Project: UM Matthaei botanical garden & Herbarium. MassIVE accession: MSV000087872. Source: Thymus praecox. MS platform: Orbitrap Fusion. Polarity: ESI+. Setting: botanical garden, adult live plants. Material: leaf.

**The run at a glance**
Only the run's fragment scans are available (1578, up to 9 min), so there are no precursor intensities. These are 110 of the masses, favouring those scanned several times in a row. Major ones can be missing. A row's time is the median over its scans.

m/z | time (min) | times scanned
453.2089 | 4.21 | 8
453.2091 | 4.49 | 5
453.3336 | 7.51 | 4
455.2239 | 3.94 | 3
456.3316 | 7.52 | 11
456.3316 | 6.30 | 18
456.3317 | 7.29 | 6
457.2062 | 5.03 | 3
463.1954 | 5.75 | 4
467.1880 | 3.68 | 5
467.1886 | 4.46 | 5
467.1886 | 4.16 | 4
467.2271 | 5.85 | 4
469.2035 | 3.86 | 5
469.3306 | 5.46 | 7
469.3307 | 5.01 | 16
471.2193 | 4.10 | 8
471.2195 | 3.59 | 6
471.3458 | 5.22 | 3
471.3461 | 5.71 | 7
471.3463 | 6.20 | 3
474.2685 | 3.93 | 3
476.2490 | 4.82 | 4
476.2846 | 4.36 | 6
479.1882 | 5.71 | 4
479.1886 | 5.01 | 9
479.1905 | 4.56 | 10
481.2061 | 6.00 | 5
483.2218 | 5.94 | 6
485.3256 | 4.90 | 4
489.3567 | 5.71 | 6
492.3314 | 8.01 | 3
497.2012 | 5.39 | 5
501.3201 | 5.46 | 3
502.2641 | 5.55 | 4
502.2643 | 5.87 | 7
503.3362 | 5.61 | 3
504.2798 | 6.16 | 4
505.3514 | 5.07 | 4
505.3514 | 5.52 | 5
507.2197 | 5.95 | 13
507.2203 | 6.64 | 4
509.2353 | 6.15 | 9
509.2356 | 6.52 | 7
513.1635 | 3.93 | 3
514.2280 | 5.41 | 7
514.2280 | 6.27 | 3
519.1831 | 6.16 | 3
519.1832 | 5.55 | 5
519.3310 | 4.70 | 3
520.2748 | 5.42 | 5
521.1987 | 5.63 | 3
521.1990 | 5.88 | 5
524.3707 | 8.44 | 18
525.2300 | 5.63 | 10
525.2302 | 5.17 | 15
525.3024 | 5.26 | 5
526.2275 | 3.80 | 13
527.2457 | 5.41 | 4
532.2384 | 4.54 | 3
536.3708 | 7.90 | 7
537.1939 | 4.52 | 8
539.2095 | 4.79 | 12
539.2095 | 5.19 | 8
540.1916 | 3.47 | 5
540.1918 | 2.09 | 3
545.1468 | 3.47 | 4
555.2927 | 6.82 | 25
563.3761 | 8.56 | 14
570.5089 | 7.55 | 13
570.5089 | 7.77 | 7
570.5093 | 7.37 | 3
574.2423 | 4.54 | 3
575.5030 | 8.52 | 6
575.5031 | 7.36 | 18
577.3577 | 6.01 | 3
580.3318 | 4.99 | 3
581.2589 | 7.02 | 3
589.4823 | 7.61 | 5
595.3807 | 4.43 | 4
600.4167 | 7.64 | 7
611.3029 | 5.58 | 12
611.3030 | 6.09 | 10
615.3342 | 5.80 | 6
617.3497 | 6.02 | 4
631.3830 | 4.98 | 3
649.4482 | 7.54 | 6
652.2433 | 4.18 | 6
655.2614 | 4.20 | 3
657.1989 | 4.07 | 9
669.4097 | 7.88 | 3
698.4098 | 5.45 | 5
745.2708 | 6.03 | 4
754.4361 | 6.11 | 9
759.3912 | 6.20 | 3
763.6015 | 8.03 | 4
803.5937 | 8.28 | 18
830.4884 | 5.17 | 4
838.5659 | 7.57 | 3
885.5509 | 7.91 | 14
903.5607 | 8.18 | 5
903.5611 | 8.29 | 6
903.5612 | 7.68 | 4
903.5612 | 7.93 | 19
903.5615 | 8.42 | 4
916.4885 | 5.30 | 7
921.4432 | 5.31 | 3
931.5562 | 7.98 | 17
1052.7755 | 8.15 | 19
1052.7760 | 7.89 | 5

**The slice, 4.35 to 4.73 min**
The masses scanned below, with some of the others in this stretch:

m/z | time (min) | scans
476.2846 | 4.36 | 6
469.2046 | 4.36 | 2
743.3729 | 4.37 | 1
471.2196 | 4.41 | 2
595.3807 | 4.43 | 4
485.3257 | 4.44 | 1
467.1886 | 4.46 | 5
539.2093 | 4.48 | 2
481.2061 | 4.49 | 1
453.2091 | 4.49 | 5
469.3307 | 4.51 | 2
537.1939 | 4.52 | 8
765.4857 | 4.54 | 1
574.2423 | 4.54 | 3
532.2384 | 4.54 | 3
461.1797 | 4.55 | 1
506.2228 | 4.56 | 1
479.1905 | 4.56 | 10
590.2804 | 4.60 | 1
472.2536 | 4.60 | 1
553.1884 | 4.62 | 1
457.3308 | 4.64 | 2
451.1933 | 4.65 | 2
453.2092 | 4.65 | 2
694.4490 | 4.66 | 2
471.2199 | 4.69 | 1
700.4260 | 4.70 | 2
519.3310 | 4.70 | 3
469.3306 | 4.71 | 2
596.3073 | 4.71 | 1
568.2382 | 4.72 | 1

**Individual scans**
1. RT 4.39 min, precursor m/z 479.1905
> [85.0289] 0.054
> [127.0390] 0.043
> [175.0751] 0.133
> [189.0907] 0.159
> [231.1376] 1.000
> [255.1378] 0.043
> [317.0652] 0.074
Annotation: Ion formula C24H31O10+; adduct and structure open.

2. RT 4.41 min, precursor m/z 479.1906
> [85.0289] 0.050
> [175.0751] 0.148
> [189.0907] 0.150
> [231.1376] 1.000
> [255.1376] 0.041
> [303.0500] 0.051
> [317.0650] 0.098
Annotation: Ion formula C24H31O10+; adduct and structure open. Confidence 0.93.
Peak formulas, by exact mass: m/z 85.0289 C4H5O2+; m/z 175.0751 C11H11O2+; m/z 189.0907 C12H13O2+; m/z 231.1376 C15H19O2+; m/z 255.1376 C17H19O2+; m/z 303.0500 C15H11O7+

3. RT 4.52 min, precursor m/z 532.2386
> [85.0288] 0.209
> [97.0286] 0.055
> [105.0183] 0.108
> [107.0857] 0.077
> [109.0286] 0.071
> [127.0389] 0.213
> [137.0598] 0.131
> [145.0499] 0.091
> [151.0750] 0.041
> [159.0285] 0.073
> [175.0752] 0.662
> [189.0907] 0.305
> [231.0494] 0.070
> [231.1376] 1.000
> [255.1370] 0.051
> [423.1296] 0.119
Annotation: Likely formula C24H34O12 ([M+NH4]+, ion C24H38NO12+). Confidence 0.94.
Peak formulas, by exact mass: m/z 85.0288 C4H5O2+; m/z 97.0286 C5H5O2+; m/z 105.0183 C3H5O4+; m/z 107.0857 C8H11+; m/z 109.0286 C6H5O2+; m/z 127.0389 C6H7O3+; m/z 137.0598 C8H9O2+; m/z 145.0499 C6H9O4+; m/z 151.0750 C9H11O2+; m/z 159.0285 C6H7O5+; m/z 175.0752 C11H11O2+; m/z 189.0907 C12H13O2+

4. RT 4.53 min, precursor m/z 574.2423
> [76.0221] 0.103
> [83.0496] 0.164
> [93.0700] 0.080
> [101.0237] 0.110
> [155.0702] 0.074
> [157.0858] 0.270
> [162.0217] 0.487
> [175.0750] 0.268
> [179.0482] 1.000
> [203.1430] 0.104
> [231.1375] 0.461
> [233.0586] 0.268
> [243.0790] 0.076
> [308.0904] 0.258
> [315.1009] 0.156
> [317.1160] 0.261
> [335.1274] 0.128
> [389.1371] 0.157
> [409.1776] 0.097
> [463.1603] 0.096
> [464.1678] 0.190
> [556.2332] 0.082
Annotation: Likely formula C25H39N3O10S ([M+H]+, ion C25H40N3O10S+). Confidence 0.85. Likely class: Carboxylic acids and derivatives.
Peak formulas, by exact mass: m/z 76.0221 C2H6NS+; m/z 83.0496 C5H7O+; m/z 93.0700 C7H9+; m/z 101.0237 C4H5O3+; m/z 155.0702 C8H11O3+; m/z 157.0858 C8H13O3+; m/z 175.0750 C11H11O2+; m/z 203.1430 C14H19O+; m/z 231.1375 C13H17N3O+•; m/z 308.0904 C15H16O7+•; m/z 335.1274 C13H23N2O6S+; m/z 389.1371 C16H25N2O7S+; m/z 409.1776 C23H25N2O5+; m/z 556.2332 C25H38N3O9S+

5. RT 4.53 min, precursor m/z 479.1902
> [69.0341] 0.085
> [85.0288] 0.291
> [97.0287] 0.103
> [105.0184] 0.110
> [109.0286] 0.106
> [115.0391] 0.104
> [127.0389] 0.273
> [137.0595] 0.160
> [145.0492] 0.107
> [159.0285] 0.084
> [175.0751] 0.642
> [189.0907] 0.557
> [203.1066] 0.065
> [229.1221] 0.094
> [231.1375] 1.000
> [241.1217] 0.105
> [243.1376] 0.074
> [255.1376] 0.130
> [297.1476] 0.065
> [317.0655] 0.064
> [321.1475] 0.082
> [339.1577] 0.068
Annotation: Appears at about the same time as scan 3, and together they fit one molecule, C24H34O12, as [M+NH4]+ there and [M+H-2H2O]+ here. The ion is then C24H31O10+.
Peak formulas, by exact mass: m/z 69.0341 C4H5O+; m/z 85.0288 C4H5O2+; m/z 97.0287 C5H5O2+; m/z 105.0184 C3H5O4+; m/z 109.0286 C6H5O2+; m/z 115.0391 C5H7O3+; m/z 127.0389 C6H7O3+; m/z 137.0595 C8H9O2+; m/z 145.0492 C6H9O4+; m/z 159.0285 C6H7O5+; m/z 175.0751 C11H11O2+; m/z 189.0907 C12H13O2+; m/z 203.1066 C13H15O2+; m/z 229.1221 C15H17O2+; m/z 243.1376 C16H19O2+; m/z 255.1376 C17H19O2+; m/z 317.0655 C16H13O7+

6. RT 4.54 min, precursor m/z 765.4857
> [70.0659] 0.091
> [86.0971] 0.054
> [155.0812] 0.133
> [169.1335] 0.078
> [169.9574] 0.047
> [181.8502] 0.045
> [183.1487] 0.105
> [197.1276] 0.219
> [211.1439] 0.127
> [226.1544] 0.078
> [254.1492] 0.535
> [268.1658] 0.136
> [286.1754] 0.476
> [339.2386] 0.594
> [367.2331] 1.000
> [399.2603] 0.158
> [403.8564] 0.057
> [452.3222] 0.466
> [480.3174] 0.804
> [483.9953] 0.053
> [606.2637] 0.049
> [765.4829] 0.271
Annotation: Likely formula C37H64N8O9 ([M+H]+, ion C37H65N8O9+). Confidence 0.79.
Candidates for C37H64N8O9 [M+H]+, with the chance of each: CC(C)CC(N)C(=O)N1CCCC1C(=O)NCC(=O)NC(C(=O)NC(CC(C)C)C(=O)N1CCCC1C(=O)NC(C(=O)NC(C)C(=O)O)C(C)C)C(C)C (46%); not listed (54%)
Peak formulas, by exact mass: m/z 70.0659 C4H8N+; m/z 86.0971 C5H12N+; m/z 155.0812 C7H11N2O2+; m/z 169.1335 C9H17N2O+; m/z 197.1276 C8H15N5O+•; m/z 211.1439 C11H19N2O2+; m/z 254.1492 C10H18N6O2+•; m/z 268.1658 C13H22N3O3+; m/z 286.1754 C11H22N6O3+•; m/z 367.2331 C17H35O8+; m/z 452.3222 C22H46NO8+; m/z 765.4829 precursor

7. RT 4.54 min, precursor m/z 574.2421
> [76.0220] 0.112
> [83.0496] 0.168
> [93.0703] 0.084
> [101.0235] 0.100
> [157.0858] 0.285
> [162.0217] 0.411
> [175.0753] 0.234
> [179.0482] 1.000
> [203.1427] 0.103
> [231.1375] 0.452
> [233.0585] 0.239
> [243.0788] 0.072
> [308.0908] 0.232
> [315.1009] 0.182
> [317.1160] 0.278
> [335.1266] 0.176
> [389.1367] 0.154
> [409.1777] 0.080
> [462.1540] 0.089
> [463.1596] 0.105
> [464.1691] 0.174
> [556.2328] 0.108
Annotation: Likely formula C25H39N3O10S ([M+H]+, ion C25H40N3O10S+). Confidence 0.85. Likely class: Carboxylic acids and derivatives.
Peak formulas, by exact mass: m/z 76.0220 C2H6NS+; m/z 83.0496 C5H7O+; m/z 93.0703 C7H9+; m/z 101.0235 C4H5O3+; m/z 157.0858 C8H13O3+; m/z 175.0753 C11H11O2+; m/z 203.1427 C14H19O+; m/z 231.1375 C13H17N3O+•; m/z 308.0908 C10H18N3O6S+; m/z 335.1266 C13H23N2O6S+; m/z 409.1777 C23H25N2O5+; m/z 462.1540 C18H28N3O9S+; m/z 464.1691 C18H30N3O9S+; m/z 556.2328 C25H38N3O9S+

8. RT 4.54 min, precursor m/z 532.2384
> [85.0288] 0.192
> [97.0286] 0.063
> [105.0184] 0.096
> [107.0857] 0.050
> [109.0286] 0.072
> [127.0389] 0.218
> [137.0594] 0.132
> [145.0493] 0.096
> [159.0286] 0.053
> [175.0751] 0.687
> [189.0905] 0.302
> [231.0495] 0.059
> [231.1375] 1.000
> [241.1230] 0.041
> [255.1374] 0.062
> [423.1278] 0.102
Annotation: Likely formula C24H34O12 ([M+NH4]+, ion C24H38NO12+). Confidence 0.94.
Peak formulas, by exact mass: m/z 85.0288 C4H5O2+; m/z 97.0286 C5H5O2+; m/z 105.0184 C3H5O4+; m/z 107.0857 C8H11+; m/z 109.0286 C6H5O2+; m/z 127.0389 C6H7O3+; m/z 137.0594 C8H9O2+; m/z 145.0493 C6H9O4+; m/z 159.0286 C6H7O5+; m/z 175.0751 C11H11O2+; m/z 189.0905 C12H13O2+; m/z 241.1230 C16H17O2+

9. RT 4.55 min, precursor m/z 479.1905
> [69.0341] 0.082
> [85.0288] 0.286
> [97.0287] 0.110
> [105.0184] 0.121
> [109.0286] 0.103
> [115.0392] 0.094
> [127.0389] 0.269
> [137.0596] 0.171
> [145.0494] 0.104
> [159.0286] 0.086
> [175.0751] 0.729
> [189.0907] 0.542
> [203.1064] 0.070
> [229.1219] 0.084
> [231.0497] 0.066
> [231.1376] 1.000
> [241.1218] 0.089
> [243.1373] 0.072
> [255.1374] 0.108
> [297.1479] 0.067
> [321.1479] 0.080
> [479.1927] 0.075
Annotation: Elutes with scan 3, and the two masses fit one molecule, C24H34O12, as [M+NH4]+ there and [M+H-2H2O]+ here. So this ion is probably C24H31O10+.
Peak formulas, by exact mass: m/z 69.0341 C4H5O+; m/z 85.0288 C4H5O2+; m/z 97.0287 C5H5O2+; m/z 105.0184 C3H5O4+; m/z 109.0286 C6H5O2+; m/z 115.0392 C5H7O3+; m/z 127.0389 C6H7O3+; m/z 137.0596 C8H9O2+; m/z 145.0494 C6H9O4+; m/z 159.0286 C6H7O5+; m/z 175.0751 C11H11O2+; m/z 189.0907 C12H13O2+; m/z 203.1064 C13H15O2+; m/z 231.0497 C9H11O7+; m/z 231.1376 C15H19O2+; m/z 479.1927 precursor

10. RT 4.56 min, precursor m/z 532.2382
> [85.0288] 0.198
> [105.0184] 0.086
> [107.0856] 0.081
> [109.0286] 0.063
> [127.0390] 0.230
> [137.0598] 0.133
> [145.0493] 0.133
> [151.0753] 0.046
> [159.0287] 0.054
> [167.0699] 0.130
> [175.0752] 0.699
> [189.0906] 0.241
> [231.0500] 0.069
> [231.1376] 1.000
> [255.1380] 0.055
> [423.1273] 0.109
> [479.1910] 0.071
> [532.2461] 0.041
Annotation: Likely formula C24H34O12 ([M+NH4]+, ion C24H38NO12+). Confidence 0.94.
Peak formulas, by exact mass: m/z 85.0288 C4H5O2+; m/z 105.0184 C3H5O4+; m/z 107.0856 C8H11+; m/z 109.0286 C6H5O2+; m/z 127.0390 C6H7O3+; m/z 137.0598 C8H9O2+; m/z 145.0493 C6H9O4+; m/z 151.0753 C9H11O2+; m/z 159.0287 C6H7O5+; m/z 167.0699 C9H11O3+; m/z 175.0752 C11H11O2+; m/z 189.0906 C12H13O2+; m/z 231.0500 C9H11O7+; m/z 231.1376 C15H19O2+; m/z 255.1380 C17H19O2+; m/z 479.1910 C24H31O10+; m/z 532.2461 precursor

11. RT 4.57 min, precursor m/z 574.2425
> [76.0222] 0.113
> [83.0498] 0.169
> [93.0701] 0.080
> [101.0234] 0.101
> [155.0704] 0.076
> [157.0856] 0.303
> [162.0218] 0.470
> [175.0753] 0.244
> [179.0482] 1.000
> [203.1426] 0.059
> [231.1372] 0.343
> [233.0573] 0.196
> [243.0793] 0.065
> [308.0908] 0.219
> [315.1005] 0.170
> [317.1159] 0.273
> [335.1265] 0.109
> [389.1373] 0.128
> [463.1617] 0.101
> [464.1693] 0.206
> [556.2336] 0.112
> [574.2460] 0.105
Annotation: Likely formula C25H39N3O10S ([M+H]+, ion C25H40N3O10S+). Confidence 0.85. Likely class: Carboxylic acids and derivatives.
Peak formulas, by exact mass: m/z 76.0222 C2H6NS+; m/z 83.0498 C5H7O+; m/z 93.0701 C7H9+; m/z 101.0234 C4H5O3+; m/z 155.0704 C8H11O3+; m/z 157.0856 C8H13O3+; m/z 162.0218 C5H8NO3S+; m/z 175.0753 C11H11O2+; m/z 231.1372 C13H17N3O+•; m/z 233.0573 C11H9N2O4+; m/z 308.0908 C10H18N3O6S+; m/z 389.1373 C16H25N2O7S+; m/z 463.1617 C18H29N3O9S+•; m/z 464.1693 C18H30N3O9S+; m/z 556.2336 C25H38N3O9S+; m/z 574.2460 precursor

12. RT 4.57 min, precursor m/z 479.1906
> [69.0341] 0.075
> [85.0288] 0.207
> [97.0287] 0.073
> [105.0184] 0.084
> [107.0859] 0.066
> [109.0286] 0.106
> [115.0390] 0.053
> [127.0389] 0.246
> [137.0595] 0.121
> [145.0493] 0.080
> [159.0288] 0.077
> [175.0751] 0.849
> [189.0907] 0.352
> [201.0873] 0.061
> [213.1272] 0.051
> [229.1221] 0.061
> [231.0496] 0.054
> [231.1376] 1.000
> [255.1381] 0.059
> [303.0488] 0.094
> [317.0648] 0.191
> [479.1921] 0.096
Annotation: Comes out with scan 3, and the two masses fit one molecule, C24H34O12, as [M+NH4]+ there and [M+H-2H2O]+ here. That would make the ion C24H31O10+.
Peak formulas, by exact mass: m/z 69.0341 C4H5O+; m/z 85.0288 C4H5O2+; m/z 97.0287 C5H5O2+; m/z 105.0184 C3H5O4+; m/z 107.0859 C8H11+; m/z 109.0286 C6H5O2+; m/z 115.0390 C5H7O3+; m/z 127.0389 C6H7O3+; m/z 137.0595 C8H9O2+; m/z 145.0493 C6H9O4+; m/z 159.0288 C6H7O5+; m/z 175.0751 C11H11O2+; m/z 189.0907 C12H13O2+; m/z 213.1272 C15H17O+; m/z 229.1221 C15H17O2+; m/z 231.0496 C9H11O7+; m/z 255.1381 C17H19O2+; m/z 479.1921 precursor

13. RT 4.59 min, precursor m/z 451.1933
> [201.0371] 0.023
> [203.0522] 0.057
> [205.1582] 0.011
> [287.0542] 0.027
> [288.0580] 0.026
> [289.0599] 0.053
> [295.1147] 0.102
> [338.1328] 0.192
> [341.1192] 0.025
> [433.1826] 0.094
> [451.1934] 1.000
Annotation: Tentative composition C21H32NaO9+.

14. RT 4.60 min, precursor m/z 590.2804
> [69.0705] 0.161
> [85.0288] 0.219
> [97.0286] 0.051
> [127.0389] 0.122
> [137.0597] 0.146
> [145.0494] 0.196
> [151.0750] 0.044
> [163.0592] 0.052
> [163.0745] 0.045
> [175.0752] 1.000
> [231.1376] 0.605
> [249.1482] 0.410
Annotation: Likely formula C27H40O13 ([M+NH4]+, ion C27H44NO13+). Confidence 0.99. Likely class: Organooxygen compounds.
Peak formulas, by exact mass: m/z 69.0705 C5H9+; m/z 85.0288 C4H5O2+; m/z 97.0286 C5H5O2+; m/z 127.0389 C6H7O3+; m/z 137.0597 C8H9O2+; m/z 145.0494 C6H9O4+; m/z 151.0750 C9H11O2+; m/z 175.0752 C11H11O2+; m/z 231.1376 C15H19O2+; m/z 249.1482 C15H21O3+

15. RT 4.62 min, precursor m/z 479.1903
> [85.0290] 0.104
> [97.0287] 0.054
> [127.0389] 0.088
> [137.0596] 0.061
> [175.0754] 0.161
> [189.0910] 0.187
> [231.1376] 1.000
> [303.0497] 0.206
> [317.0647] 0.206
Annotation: Appears at about the same time as scan 3, and the two masses fit one molecule, C24H34O12, as [M+NH4]+ there and [M+H-2H2O]+ here. So this ion is probably C24H31O10+.
Peak formulas, by exact mass: m/z 85.0290 C4H5O2+; m/z 97.0287 C5H5O2+; m/z 127.0389 C6H7O3+; m/z 137.0596 C8H9O2+; m/z 175.0754 C11H11O2+; m/z 189.0910 C12H13O2+; m/z 231.1376 C15H19O2+; m/z 303.0497 C15H11O7+

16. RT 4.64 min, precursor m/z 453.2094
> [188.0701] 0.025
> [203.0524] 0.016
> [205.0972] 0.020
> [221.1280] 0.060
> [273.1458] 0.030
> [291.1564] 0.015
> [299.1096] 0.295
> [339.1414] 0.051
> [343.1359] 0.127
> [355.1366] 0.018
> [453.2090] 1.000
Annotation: Ion formula C21H34NaO9+; adduct and structure open. A better scan would help confirm this.

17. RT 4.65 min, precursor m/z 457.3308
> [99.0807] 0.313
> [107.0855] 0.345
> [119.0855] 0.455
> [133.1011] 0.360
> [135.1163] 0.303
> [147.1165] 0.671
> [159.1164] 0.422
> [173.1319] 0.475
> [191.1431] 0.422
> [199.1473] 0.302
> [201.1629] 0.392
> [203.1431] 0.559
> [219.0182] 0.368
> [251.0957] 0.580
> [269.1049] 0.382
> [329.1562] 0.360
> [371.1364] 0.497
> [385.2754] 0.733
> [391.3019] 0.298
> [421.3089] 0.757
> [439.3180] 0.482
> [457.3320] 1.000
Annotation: Fragments with one fitting formula: 133.1011 C10H13+, 119.0855 C9H11+, 107.0855 C8H11+, 99.0807 C6H11O+.

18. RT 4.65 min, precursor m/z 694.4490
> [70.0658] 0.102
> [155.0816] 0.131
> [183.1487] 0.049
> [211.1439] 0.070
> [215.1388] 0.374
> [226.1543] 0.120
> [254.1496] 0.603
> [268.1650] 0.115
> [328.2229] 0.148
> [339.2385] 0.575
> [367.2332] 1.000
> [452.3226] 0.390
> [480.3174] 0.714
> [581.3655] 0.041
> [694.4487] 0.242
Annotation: Tentative composition C34H60N7O8+. Confidence 0.51.
Peak formulas, by exact mass: m/z 70.0658 C4H8N+; m/z 155.0816 C7H11N2O2+; m/z 211.1439 C11H19N2O2+; m/z 215.1388 C10H19N2O3+; m/z 226.1543 C9H18N6O+•; m/z 268.1650 C11H20N6O2+•; m/z 339.2385 C16H35O7+; m/z 367.2332 C17H35O8+; m/z 581.3655 C28H49N6O7+; m/z 694.4487 precursor

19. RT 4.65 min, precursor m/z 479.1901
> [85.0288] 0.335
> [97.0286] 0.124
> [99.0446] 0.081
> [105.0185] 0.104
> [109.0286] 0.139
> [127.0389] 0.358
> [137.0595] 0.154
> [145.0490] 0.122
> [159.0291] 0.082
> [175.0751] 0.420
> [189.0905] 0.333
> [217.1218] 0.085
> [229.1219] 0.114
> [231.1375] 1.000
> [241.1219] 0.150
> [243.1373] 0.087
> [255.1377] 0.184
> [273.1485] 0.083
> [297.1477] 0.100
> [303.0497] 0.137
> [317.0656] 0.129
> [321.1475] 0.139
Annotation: Appears at about the same time as scan 3, and the two masses fit one molecule, C24H34O12, as [M+NH4]+ there and [M+H-2H2O]+ here. The ion is then C24H31O10+.
Peak formulas, by exact mass: m/z 85.0288 C4H5O2+; m/z 97.0286 C5H5O2+; m/z 99.0446 C5H7O2+; m/z 105.0185 C3H5O4+; m/z 109.0286 C6H5O2+; m/z 127.0389 C6H7O3+; m/z 137.0595 C8H9O2+; m/z 145.0490 C6H9O4+; m/z 159.0291 C6H7O5+; m/z 175.0751 C11H11O2+; m/z 189.0905 C12H13O2+; m/z 255.1377 C17H19O2+; m/z 273.1485 C17H21O3+; m/z 303.0497 C15H11O7+; m/z 317.0656 C16H13O7+

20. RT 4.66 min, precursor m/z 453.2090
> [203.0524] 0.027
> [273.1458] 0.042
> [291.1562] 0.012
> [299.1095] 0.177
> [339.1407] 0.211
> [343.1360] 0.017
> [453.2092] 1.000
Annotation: Ion formula C21H34NaO9+; adduct and structure open. A better scan would help confirm this.

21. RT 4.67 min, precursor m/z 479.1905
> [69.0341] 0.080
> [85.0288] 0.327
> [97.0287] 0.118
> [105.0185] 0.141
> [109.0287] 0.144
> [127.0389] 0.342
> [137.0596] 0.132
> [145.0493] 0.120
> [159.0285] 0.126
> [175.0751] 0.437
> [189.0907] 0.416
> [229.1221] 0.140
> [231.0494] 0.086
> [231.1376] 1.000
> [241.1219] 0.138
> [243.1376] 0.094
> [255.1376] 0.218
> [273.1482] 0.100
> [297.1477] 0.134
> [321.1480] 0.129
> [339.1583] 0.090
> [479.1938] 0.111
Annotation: Comes out with scan 3, and the two masses fit one molecule, C24H34O12, as [M+NH4]+ there and [M+H-2H2O]+ here. That would make the ion C24H31O10+.
Peak formulas, by exact mass: m/z 69.0341 C4H5O+; m/z 85.0288 C4H5O2+; m/z 97.0287 C5H5O2+; m/z 105.0185 C3H5O4+; m/z 109.0287 C6H5O2+; m/z 127.0389 C6H7O3+; m/z 137.0596 C8H9O2+; m/z 145.0493 C6H9O4+; m/z 159.0285 C6H7O5+; m/z 175.0751 C11H11O2+; m/z 189.0907 C12H13O2+; m/z 229.1221 C15H17O2+; m/z 243.1376 C16H19O2+; m/z 255.1376 C17H19O2+; m/z 273.1482 C17H21O3+; m/z 321.1480 C21H21O3+; m/z 479.1938 precursor

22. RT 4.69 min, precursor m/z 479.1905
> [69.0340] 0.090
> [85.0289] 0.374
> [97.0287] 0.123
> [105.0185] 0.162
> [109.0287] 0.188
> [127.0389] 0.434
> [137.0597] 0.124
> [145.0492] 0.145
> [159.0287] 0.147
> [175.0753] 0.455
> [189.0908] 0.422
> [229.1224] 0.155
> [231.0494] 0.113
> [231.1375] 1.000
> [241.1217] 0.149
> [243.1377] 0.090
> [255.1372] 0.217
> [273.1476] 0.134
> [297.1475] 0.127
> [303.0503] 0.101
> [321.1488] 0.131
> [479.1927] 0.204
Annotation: Comes out with scan 3, and together they fit one molecule, C24H34O12, as [M+NH4]+ there and [M+H-2H2O]+ here. The ion is then C24H31O10+.
Peak formulas, by exact mass: m/z 69.0340 C4H5O+; m/z 85.0289 C4H5O2+; m/z 97.0287 C5H5O2+; m/z 105.0185 C3H5O4+; m/z 109.0287 C6H5O2+; m/z 127.0389 C6H7O3+; m/z 137.0597 C8H9O2+; m/z 145.0492 C6H9O4+; m/z 159.0287 C6H7O5+; m/z 175.0753 C11H11O2+; m/z 189.0908 C12H13O2+; m/z 229.1224 C15H17O2+; m/z 243.1377 C16H19O2+; m/z 303.0503 C15H11O7+; m/z 321.1488 C21H21O3+; m/z 479.1927 precursor

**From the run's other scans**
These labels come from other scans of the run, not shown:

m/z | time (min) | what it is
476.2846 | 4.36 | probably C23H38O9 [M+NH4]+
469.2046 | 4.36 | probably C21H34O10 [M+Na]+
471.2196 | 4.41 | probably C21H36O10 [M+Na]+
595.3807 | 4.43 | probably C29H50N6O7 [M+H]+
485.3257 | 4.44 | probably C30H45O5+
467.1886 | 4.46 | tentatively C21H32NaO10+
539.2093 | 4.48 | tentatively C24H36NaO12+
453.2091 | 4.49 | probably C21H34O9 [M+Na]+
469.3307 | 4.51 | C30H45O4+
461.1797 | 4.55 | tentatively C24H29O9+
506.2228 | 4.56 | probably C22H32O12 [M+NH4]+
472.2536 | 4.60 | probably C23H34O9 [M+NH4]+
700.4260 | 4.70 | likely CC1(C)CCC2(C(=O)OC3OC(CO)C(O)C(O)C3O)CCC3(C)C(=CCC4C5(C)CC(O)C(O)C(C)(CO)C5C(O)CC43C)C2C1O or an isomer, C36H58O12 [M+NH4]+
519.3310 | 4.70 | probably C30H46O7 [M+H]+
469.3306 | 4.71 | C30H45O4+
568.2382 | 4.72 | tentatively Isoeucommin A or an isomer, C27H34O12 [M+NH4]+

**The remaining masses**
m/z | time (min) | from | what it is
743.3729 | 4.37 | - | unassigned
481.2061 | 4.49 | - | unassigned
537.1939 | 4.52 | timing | probably [M+Na]+ of the molecule that gives 532.2384 (C24H34O12)
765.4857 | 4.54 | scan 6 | probably C37H64N8O9 [M+H]+
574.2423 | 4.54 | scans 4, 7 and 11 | probably C25H39N3O10S [M+H]+
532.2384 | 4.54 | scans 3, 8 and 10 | probably C24H34O12 [M+NH4]+
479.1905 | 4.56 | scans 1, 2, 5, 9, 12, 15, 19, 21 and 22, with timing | probably [M+H-2H2O]+ of the molecule that gives 532.2384 (C24H34O12)
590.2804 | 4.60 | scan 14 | probably C27H40O13 [M+NH4]+
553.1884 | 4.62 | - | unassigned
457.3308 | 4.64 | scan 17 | unassigned
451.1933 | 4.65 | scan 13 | tentatively C21H32NaO9+
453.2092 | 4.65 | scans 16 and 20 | probably C21H34NaO9+
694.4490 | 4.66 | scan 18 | tentatively C34H60N7O8+
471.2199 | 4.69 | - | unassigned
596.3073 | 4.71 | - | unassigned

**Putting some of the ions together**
- At 4.54 min, 3 masses probably come from one molecule, C24H34O12: 532.2384 [M+NH4]+, 537.1939 [M+Na]+ and 479.1905 [M+H-2H2O]+.